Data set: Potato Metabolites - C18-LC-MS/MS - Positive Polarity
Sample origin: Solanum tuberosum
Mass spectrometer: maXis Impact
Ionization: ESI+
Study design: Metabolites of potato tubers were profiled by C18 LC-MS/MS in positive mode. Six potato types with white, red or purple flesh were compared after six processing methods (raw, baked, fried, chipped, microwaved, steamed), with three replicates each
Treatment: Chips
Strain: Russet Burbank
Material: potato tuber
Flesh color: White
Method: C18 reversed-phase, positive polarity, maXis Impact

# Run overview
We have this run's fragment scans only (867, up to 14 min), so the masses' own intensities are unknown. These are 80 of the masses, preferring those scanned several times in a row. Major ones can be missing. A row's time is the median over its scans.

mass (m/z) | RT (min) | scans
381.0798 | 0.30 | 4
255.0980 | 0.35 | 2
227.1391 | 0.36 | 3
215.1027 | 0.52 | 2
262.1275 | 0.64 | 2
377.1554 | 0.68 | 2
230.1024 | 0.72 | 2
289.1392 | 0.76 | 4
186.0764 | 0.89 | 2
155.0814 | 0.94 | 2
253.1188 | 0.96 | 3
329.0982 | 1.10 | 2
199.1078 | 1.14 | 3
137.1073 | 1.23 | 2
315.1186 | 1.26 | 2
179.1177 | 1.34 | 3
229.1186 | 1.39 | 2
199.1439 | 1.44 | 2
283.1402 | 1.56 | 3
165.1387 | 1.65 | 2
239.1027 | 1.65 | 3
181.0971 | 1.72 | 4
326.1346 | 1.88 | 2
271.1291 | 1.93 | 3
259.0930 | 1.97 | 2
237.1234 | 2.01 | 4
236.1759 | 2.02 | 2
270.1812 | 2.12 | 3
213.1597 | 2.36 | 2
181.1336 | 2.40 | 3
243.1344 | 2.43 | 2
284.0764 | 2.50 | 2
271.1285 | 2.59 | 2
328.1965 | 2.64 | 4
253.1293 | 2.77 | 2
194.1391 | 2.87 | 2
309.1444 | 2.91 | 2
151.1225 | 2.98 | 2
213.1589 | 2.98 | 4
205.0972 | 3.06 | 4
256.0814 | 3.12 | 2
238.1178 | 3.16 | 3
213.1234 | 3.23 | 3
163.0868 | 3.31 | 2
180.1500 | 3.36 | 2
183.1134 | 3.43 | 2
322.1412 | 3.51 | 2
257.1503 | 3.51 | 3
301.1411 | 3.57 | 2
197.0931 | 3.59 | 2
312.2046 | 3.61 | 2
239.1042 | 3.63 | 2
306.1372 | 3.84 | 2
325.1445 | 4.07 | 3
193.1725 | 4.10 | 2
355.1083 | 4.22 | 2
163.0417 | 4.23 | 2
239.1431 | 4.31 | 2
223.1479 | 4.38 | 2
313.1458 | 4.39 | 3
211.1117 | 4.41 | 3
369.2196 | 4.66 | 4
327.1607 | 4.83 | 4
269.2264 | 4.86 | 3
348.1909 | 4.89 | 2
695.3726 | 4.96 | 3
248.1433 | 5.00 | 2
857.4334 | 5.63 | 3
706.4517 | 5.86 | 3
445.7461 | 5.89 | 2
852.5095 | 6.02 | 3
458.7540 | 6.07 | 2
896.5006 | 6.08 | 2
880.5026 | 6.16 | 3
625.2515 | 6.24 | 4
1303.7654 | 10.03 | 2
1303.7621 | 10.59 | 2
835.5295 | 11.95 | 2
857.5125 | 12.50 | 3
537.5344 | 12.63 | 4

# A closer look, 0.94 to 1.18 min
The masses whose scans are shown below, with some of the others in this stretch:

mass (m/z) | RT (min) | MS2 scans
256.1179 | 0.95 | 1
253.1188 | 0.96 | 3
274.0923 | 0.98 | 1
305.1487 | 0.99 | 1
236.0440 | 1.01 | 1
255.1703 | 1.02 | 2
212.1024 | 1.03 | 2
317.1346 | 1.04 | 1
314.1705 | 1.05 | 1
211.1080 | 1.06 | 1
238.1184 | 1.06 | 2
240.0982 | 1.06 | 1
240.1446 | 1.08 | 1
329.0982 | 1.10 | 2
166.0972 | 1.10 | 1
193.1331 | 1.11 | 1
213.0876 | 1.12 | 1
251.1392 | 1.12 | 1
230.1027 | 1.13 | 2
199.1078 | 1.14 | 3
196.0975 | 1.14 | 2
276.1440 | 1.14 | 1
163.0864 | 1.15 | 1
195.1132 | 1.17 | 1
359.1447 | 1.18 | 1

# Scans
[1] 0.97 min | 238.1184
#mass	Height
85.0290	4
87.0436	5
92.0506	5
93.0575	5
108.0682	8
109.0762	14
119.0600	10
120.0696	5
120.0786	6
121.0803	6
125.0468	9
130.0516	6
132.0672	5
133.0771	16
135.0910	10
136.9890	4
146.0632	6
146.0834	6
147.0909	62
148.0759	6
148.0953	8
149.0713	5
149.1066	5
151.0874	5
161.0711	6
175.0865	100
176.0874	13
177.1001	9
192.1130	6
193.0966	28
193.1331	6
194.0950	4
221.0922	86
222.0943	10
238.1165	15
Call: C11H16N3O3+; most likely C11H15N3O3 as [M+H]+. No structure assigned. A better scan would help confirm this.
Fragment ions:
85.0290 C4H5O2+
87.0436 C4H7O2+
92.0506 C6H6N+
109.0762 C6H9N2+
119.0600 C7H7N2+
133.0771 C8H9N2+
148.0759 C9H10NO+ (loss of C2H6N2O2)
149.0713 C8H9N2O+ (loss of C3H7NO2)
149.1066 C9H13N2+ (loss of C2H3NO3)
151.0874 C8H11N2O+ (loss of C3H5NO2)
161.0711 C9H9N2O+ (loss of C2H7NO2)
175.0865 C10H11N2O+ (loss of CH5NO2)
192.1130 C10H14N3O+ (loss of CH2O2)
193.0966 C10H13N2O2+ (loss of CH3NO)
221.0922 C11H13N2O3+ (loss of NH3)
238.1165 C11H16N3O3+ (precursor)

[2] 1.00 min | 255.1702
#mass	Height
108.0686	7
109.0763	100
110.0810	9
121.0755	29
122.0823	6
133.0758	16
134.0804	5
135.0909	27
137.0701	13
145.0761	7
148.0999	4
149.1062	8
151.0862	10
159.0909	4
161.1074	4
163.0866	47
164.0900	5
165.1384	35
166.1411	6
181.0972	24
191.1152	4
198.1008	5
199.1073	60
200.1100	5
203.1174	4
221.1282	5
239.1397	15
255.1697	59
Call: Neutral losses: C4H8 to 199.1073. Fragments with one fitting formula: 165.1384 C10H17N2+, 121.0755 C7H9N2+, 109.0763 C6H9N2+. Formula candidates: C13H23N2O3+, score 0.48.

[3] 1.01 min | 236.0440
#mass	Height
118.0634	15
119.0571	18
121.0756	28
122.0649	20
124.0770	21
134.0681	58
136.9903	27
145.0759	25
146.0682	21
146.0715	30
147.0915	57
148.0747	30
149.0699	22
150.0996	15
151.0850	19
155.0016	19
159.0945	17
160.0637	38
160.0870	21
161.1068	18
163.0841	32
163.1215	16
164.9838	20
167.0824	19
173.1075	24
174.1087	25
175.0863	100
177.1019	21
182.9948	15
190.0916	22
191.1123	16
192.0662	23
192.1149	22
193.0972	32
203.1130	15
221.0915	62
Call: Unknown.

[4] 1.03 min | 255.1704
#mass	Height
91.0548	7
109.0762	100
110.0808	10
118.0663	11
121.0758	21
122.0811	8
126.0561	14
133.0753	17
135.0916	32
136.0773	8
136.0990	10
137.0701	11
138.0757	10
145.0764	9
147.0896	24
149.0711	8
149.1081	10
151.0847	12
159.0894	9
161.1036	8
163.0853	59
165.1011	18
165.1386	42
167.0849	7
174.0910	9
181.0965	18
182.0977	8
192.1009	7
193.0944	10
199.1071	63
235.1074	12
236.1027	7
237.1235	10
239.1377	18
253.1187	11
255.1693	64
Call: Neutral losses: C4H8 to 199.1071. Formula candidates: C13H23N2O3+, score 0.53. The first would be C13H22N2O3 as [M+H]+. Assuming C13H23N2O3+: assigned product ions: 239.1377 C12H19N2O3+, 199.1071 C9H15N2O3+, 192.1009 C11H14NO2+, 181.0965 C9H13N2O2+, 174.0910 C11H12NO+, 165.1386 C10H17N2+, 165.1011 C9H13N2O+, 149.1081 C9H13N2+, 137.0701 C7H9N2O+, 133.0753 C8H9N2+, 126.0561 C6H8NO2+, 121.0758 C7H9N2+, 109.0762 C6H9N2+, 91.0548 C7H7+.

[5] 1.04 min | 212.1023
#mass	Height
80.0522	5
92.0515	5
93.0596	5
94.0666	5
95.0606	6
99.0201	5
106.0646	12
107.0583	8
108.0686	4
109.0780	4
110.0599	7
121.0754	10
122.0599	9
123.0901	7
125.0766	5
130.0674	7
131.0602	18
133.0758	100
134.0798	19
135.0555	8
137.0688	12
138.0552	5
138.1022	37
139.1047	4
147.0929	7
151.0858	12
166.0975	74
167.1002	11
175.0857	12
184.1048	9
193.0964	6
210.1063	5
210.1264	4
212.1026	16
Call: C9H14N3O3+; most likely C9H13N3O3 as [M+H]+. No structure assigned. A better scan would help confirm this.
Fragment ions:
95.0606 C5H7N2+
106.0646 C7H8N+
110.0599 C6H8NO+
121.0754 C7H9N2+ (loss of C2H5NO3)
122.0599 C7H8NO+ (loss of C2H6N2O2)
131.0602 C8H7N2+
133.0758 C8H9N2+ (loss of CH5NO3)
135.0555 C7H7N2O+ (loss of C2H7NO2)
138.0552 C7H8NO2+ (loss of C2H6N2O)
138.1022 C7H12N3+ (loss of C2H2O3)
151.0858 C8H11N2O+ (loss of CH3NO2)
166.0975 C8H12N3O+ (loss of CH2O2)
212.1026 C9H14N3O3+ (precursor)

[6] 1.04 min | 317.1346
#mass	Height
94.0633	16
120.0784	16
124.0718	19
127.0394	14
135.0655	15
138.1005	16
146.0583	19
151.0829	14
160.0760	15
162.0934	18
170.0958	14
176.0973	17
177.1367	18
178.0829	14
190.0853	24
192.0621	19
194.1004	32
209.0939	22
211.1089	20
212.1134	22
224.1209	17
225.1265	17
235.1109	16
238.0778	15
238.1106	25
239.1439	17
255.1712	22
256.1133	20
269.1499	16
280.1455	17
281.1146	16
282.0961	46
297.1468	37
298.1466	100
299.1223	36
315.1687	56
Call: Neutral losses: H2O to 299.1223, H2O + NH3 to 282.0961, 2 H2O to 281.1146.

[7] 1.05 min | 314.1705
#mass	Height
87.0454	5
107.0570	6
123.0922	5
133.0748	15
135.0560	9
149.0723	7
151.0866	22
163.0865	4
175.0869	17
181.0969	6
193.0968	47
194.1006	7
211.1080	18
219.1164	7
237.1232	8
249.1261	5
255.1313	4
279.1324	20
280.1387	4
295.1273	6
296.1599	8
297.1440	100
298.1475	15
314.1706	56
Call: C14H24N3O5+; most likely C14H20N2O5 as [M+NH4]+. No structure assigned.
Fragment ions:
123.0922 C7H11N2+
133.0748 C8H9N2+
135.0560 C7H7N2O+
151.0866 C8H11N2O+
163.0865 C9H11N2O+
181.0969 C9H13N2O2+
193.0968 C10H13N2O2+
211.1080 C10H15N2O3+
237.1232 C12H17N2O3+ (loss of C2H7NO2)
279.1324 C14H19N2O4+ (loss of H2O + NH3)
296.1599 C14H22N3O4+ (loss of H2O)
297.1440 C14H21N2O5+ (loss of NH3)
314.1706 C14H24N3O5+ (precursor)

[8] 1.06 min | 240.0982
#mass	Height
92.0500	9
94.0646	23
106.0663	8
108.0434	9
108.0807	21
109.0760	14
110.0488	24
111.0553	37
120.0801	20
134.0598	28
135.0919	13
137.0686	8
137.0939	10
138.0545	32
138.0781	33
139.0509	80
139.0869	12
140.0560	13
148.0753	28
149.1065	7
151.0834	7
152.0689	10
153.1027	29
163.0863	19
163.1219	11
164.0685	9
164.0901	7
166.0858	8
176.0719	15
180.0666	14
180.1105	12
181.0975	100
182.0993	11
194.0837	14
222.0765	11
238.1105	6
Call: Neutral losses: C5H7NO3 to 111.0553. Fragments with one fitting formula: 111.0553 C5H7N2O+, 109.0760 C6H9N2+, 108.0807 C7H10N+, 106.0663 C7H8N+, 94.0646 C6H8N+, 92.0500 C6H6N+. Formula candidates: C10H14N3O4+, score 0.50.

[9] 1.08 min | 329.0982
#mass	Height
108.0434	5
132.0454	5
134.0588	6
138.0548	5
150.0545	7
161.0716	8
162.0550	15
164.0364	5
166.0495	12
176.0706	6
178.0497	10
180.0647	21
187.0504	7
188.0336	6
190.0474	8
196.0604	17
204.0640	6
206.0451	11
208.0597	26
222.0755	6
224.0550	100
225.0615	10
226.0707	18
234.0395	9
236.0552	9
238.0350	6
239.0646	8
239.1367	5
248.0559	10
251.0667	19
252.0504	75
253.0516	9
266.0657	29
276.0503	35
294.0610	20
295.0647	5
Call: C13H17N2O8+; most likely C13H16N2O8 as [M+H]+. No structure assigned.
Fragment ions:
108.0434 C6H6NO+
132.0454 C8H6NO+
134.0588 C8H8NO+
138.0548 C7H8NO2+
150.0545 C8H8NO2+
161.0716 C9H9N2O+
162.0550 C9H8NO2+
166.0495 C8H8NO3+
176.0706 C10H10NO2+
178.0497 C9H8NO3+
180.0647 C9H10NO3+
187.0504 C10H7N2O2+
188.0336 C10H6NO3+
196.0604 C9H10NO4+
204.0640 C11H10NO3+
206.0451 C10H8NO4+
208.0597 C10H10NO4+
222.0755 C11H12NO4+
224.0550 C10H10NO5+
225.0615 C7H13O8+
226.0707 C10H12NO5+
234.0395 C11H8NO5+
236.0552 C11H10NO5+ (loss of C2H7NO3)
238.0350 C10H8NO6+ (loss of C3H9NO2)
239.0646 C10H11N2O5+ (loss of C3H6O3)
248.0559 C12H10NO5+
251.0667 C11H11N2O5+ (loss of C2H6O3)
252.0504 C11H10NO6+ (loss of C2H7NO2)
266.0657 C12H12NO6+ (loss of CH5NO2)
276.0503 C13H10NO6+ (loss of 2 H2O + NH3)
294.0610 C13H12NO7+ (loss of H2O + NH3)

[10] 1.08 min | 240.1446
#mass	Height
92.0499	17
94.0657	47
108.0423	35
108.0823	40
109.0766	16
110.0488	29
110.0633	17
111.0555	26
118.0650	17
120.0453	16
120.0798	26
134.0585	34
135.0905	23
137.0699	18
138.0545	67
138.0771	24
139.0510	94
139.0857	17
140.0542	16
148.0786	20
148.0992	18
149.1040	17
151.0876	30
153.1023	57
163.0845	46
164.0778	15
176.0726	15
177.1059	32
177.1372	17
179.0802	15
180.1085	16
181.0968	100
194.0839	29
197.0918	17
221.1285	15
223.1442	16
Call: Fragments with one fitting formula: 111.0555 C5H7N2O+, 109.0766 C6H9N2+.

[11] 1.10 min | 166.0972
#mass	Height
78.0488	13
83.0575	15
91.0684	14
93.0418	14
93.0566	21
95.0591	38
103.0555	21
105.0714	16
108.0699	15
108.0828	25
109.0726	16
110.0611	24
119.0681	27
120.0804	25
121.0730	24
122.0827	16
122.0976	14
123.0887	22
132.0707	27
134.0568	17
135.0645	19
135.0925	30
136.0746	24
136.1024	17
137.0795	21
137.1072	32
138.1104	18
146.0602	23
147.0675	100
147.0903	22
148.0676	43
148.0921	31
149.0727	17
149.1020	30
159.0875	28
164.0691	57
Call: Fragments with one fitting formula: 120.0804 C8H10N+, 110.0611 C6H8NO+. Possible markers: 120.0804 (phenylalanine immonium).

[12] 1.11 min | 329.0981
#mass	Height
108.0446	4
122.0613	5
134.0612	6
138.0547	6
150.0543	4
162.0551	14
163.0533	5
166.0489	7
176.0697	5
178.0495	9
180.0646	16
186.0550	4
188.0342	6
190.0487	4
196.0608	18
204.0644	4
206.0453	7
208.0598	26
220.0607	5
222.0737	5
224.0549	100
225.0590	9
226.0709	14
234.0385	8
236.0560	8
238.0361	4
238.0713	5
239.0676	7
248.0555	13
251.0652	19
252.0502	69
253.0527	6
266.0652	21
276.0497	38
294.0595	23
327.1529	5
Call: C13H17N2O8+; most likely C13H16N2O8 as [M+H]+. No structure assigned.
Fragment ions:
108.0446 C6H6NO+
134.0612 C8H8NO+
138.0547 C7H8NO2+
150.0543 C8H8NO2+
162.0551 C9H8NO2+
166.0489 C8H8NO3+
176.0697 C10H10NO2+
178.0495 C9H8NO3+
180.0646 C9H10NO3+
186.0550 C11H8NO2+
188.0342 C10H6NO3+
190.0487 C10H8NO3+
196.0608 C9H10NO4+
204.0644 C11H10NO3+
206.0453 C10H8NO4+
208.0598 C10H10NO4+
220.0607 C11H10NO4+
224.0549 C10H10NO5+
226.0709 C10H12NO5+
234.0385 C11H8NO5+
236.0560 C11H10NO5+ (loss of C2H7NO3)
238.0361 C10H8NO6+ (loss of C3H9NO2)
238.0713 C11H12NO5+ (loss of C2H5NO3)
239.0676 C10H11N2O5+ (loss of C3H6O3)
248.0555 C12H10NO5+
251.0652 C11H11N2O5+ (loss of C2H6O3)
252.0502 C11H10NO6+ (loss of C2H7NO2)
266.0652 C12H12NO6+ (loss of CH5NO2)
276.0497 C13H10NO6+ (loss of 2 H2O + NH3)
294.0595 C13H12NO7+ (loss of H2O + NH3)

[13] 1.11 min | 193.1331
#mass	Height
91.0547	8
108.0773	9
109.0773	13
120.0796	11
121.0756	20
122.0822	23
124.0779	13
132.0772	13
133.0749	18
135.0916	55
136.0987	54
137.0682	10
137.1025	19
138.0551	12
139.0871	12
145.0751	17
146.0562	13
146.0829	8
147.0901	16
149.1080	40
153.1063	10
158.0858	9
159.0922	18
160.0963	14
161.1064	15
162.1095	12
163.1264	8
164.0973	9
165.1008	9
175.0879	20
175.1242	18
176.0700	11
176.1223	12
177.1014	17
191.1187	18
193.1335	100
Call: C11H17N2O+; most likely C11H16N2O as [M+H]+. No structure assigned.
Fragment ions:
91.0547 C7H7+
120.0796 C8H10N+ (loss of C3H7NO)
121.0756 C7H9N2+ (loss of C4H8O)
133.0749 C8H9N2+ (loss of C3H8O)
136.0987 C8H12N2+•
139.0871 C7H11N2O+ (loss of C4H6)
145.0751 C9H9N2+
146.0829 C9H10N2+•
149.1080 C9H13N2+ (loss of C2H4O)
159.0922 C10H11N2+
161.1064 C10H13N2+ (loss of CH4O)
165.1008 C9H13N2O+ (loss of C2H4)
175.1242 C11H15N2+ (loss of H2O)
177.1014 C10H13N2O+ (loss of CH4)
193.1335 C11H17N2O+ (precursor)

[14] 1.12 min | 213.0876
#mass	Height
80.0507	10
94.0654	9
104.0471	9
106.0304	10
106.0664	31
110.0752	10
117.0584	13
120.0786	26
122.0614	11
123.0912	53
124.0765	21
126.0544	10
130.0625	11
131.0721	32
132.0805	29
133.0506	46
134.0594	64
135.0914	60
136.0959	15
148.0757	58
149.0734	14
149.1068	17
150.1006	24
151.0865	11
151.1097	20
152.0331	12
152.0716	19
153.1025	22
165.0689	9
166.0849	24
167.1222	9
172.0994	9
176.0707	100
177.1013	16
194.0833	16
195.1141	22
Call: Fragments with one fitting formula: 152.0716 C8H10NO2+, 149.1068 C9H13N2+, 124.0765 C7H10NO+, 123.0912 C7H11N2+, 94.0654 C6H8N+.

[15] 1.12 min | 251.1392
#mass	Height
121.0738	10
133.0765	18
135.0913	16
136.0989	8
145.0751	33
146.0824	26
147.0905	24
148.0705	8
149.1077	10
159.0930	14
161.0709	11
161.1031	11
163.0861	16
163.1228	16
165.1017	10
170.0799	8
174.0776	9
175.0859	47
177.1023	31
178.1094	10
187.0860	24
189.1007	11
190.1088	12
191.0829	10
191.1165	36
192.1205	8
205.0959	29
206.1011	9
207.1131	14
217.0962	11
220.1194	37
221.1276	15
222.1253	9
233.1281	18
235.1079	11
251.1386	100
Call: C13H19N2O3+; most likely C13H18N2O3 as [M+H]+. No structure assigned.
Fragment ions:
133.0765 C8H9N2+
136.0989 C8H12N2+•
145.0751 C9H9N2+
149.1077 C9H13N2+
161.0709 C9H9N2O+ (loss of C4H10O2)
163.0861 C9H11N2O+ (loss of C4H8O2)
163.1228 C10H15N2+ (loss of C3H4O3)
165.1017 C9H13N2O+ (loss of C4H6O2)
170.0799 C8H12NO3+ (loss of C5H7N)
174.0776 C10H10N2O+•
175.0859 C10H11N2O+ (loss of C3H8O2)
177.1023 C10H13N2O+ (loss of C3H6O2)
178.1094 C10H14N2O+•
187.0860 C11H11N2O+
189.1007 C11H13N2O+ (loss of C2H6O2)
190.1088 C11H14N2O+•
191.0829 C10H11N2O2+ (loss of C3H8O)
191.1165 C11H15N2O+ (loss of C2H4O2)
205.0959 C11H13N2O2+ (loss of C2H6O)
207.1131 C11H15N2O2+ (loss of C2H4O)
217.0962 C12H13N2O2+
220.1194 C12H16N2O2+•
221.1276 C12H17N2O2+ (loss of CH2O)
233.1281 C13H17N2O2+ (loss of H2O)
235.1079 C12H15N2O3+ (loss of CH4)
251.1386 C13H19N2O3+ (precursor)

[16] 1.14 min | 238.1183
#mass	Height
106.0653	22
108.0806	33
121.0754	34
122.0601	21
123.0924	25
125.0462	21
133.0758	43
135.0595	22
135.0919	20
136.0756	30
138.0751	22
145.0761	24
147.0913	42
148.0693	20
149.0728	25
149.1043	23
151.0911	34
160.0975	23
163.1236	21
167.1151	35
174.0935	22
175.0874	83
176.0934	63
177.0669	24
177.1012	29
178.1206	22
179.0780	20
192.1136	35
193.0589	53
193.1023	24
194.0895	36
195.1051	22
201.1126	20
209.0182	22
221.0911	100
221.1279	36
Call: C11H16N3O3+; most likely C11H15N3O3 as [M+H]+. No structure assigned.
Fragment ions:
106.0653 C7H8N+
108.0806 C7H10N+
121.0754 C7H9N2+
122.0601 C7H8NO+
123.0924 C7H11N2+
125.0462 C6H7NO2+•
133.0758 C8H9N2+
136.0756 C8H10NO+
145.0761 C9H9N2+ (loss of C2H7NO3)
160.0975 C7H14NO3+ (loss of C4H2N2)
163.1236 C10H15N2+ (loss of CHNO3)
175.0874 C10H11N2O+ (loss of CH5NO2)
176.0934 C10H12N2O+•
177.0669 C9H9N2O2+ (loss of C2H7NO)
177.1012 C10H13N2O+ (loss of CH3NO2)
192.1136 C10H14N3O+ (loss of CH2O2)
221.0911 C11H13N2O3+ (loss of NH3)

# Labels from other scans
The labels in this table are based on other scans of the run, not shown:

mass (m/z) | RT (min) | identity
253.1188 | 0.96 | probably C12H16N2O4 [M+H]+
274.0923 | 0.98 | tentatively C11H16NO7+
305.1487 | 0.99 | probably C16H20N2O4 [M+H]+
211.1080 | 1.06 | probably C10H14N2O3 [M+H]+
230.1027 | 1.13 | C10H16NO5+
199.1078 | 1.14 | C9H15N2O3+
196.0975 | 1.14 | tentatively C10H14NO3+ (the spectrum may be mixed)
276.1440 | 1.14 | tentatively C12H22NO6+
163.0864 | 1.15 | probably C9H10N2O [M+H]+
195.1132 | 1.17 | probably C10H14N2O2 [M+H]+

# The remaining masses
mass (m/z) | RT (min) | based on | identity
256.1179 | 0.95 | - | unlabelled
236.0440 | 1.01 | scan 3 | unlabelled
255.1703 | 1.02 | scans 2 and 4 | unlabelled
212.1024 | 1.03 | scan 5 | probably C9H13N3O3 [M+H]+
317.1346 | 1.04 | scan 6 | unlabelled
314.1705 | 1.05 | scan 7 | probably C14H20N2O5 [M+NH4]+
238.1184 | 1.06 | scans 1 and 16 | probably C11H15N3O3 [M+H]+
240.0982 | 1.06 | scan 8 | unlabelled
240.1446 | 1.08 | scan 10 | unlabelled
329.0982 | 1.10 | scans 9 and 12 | probably C13H16N2O8 [M+H]+
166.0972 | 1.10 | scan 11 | unlabelled
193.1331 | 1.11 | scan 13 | probably C11H16N2O [M+H]+
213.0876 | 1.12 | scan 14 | unlabelled
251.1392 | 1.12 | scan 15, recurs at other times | probably C13H18N2O3 [M+H]+ (perhaps background, or a peak's tail)
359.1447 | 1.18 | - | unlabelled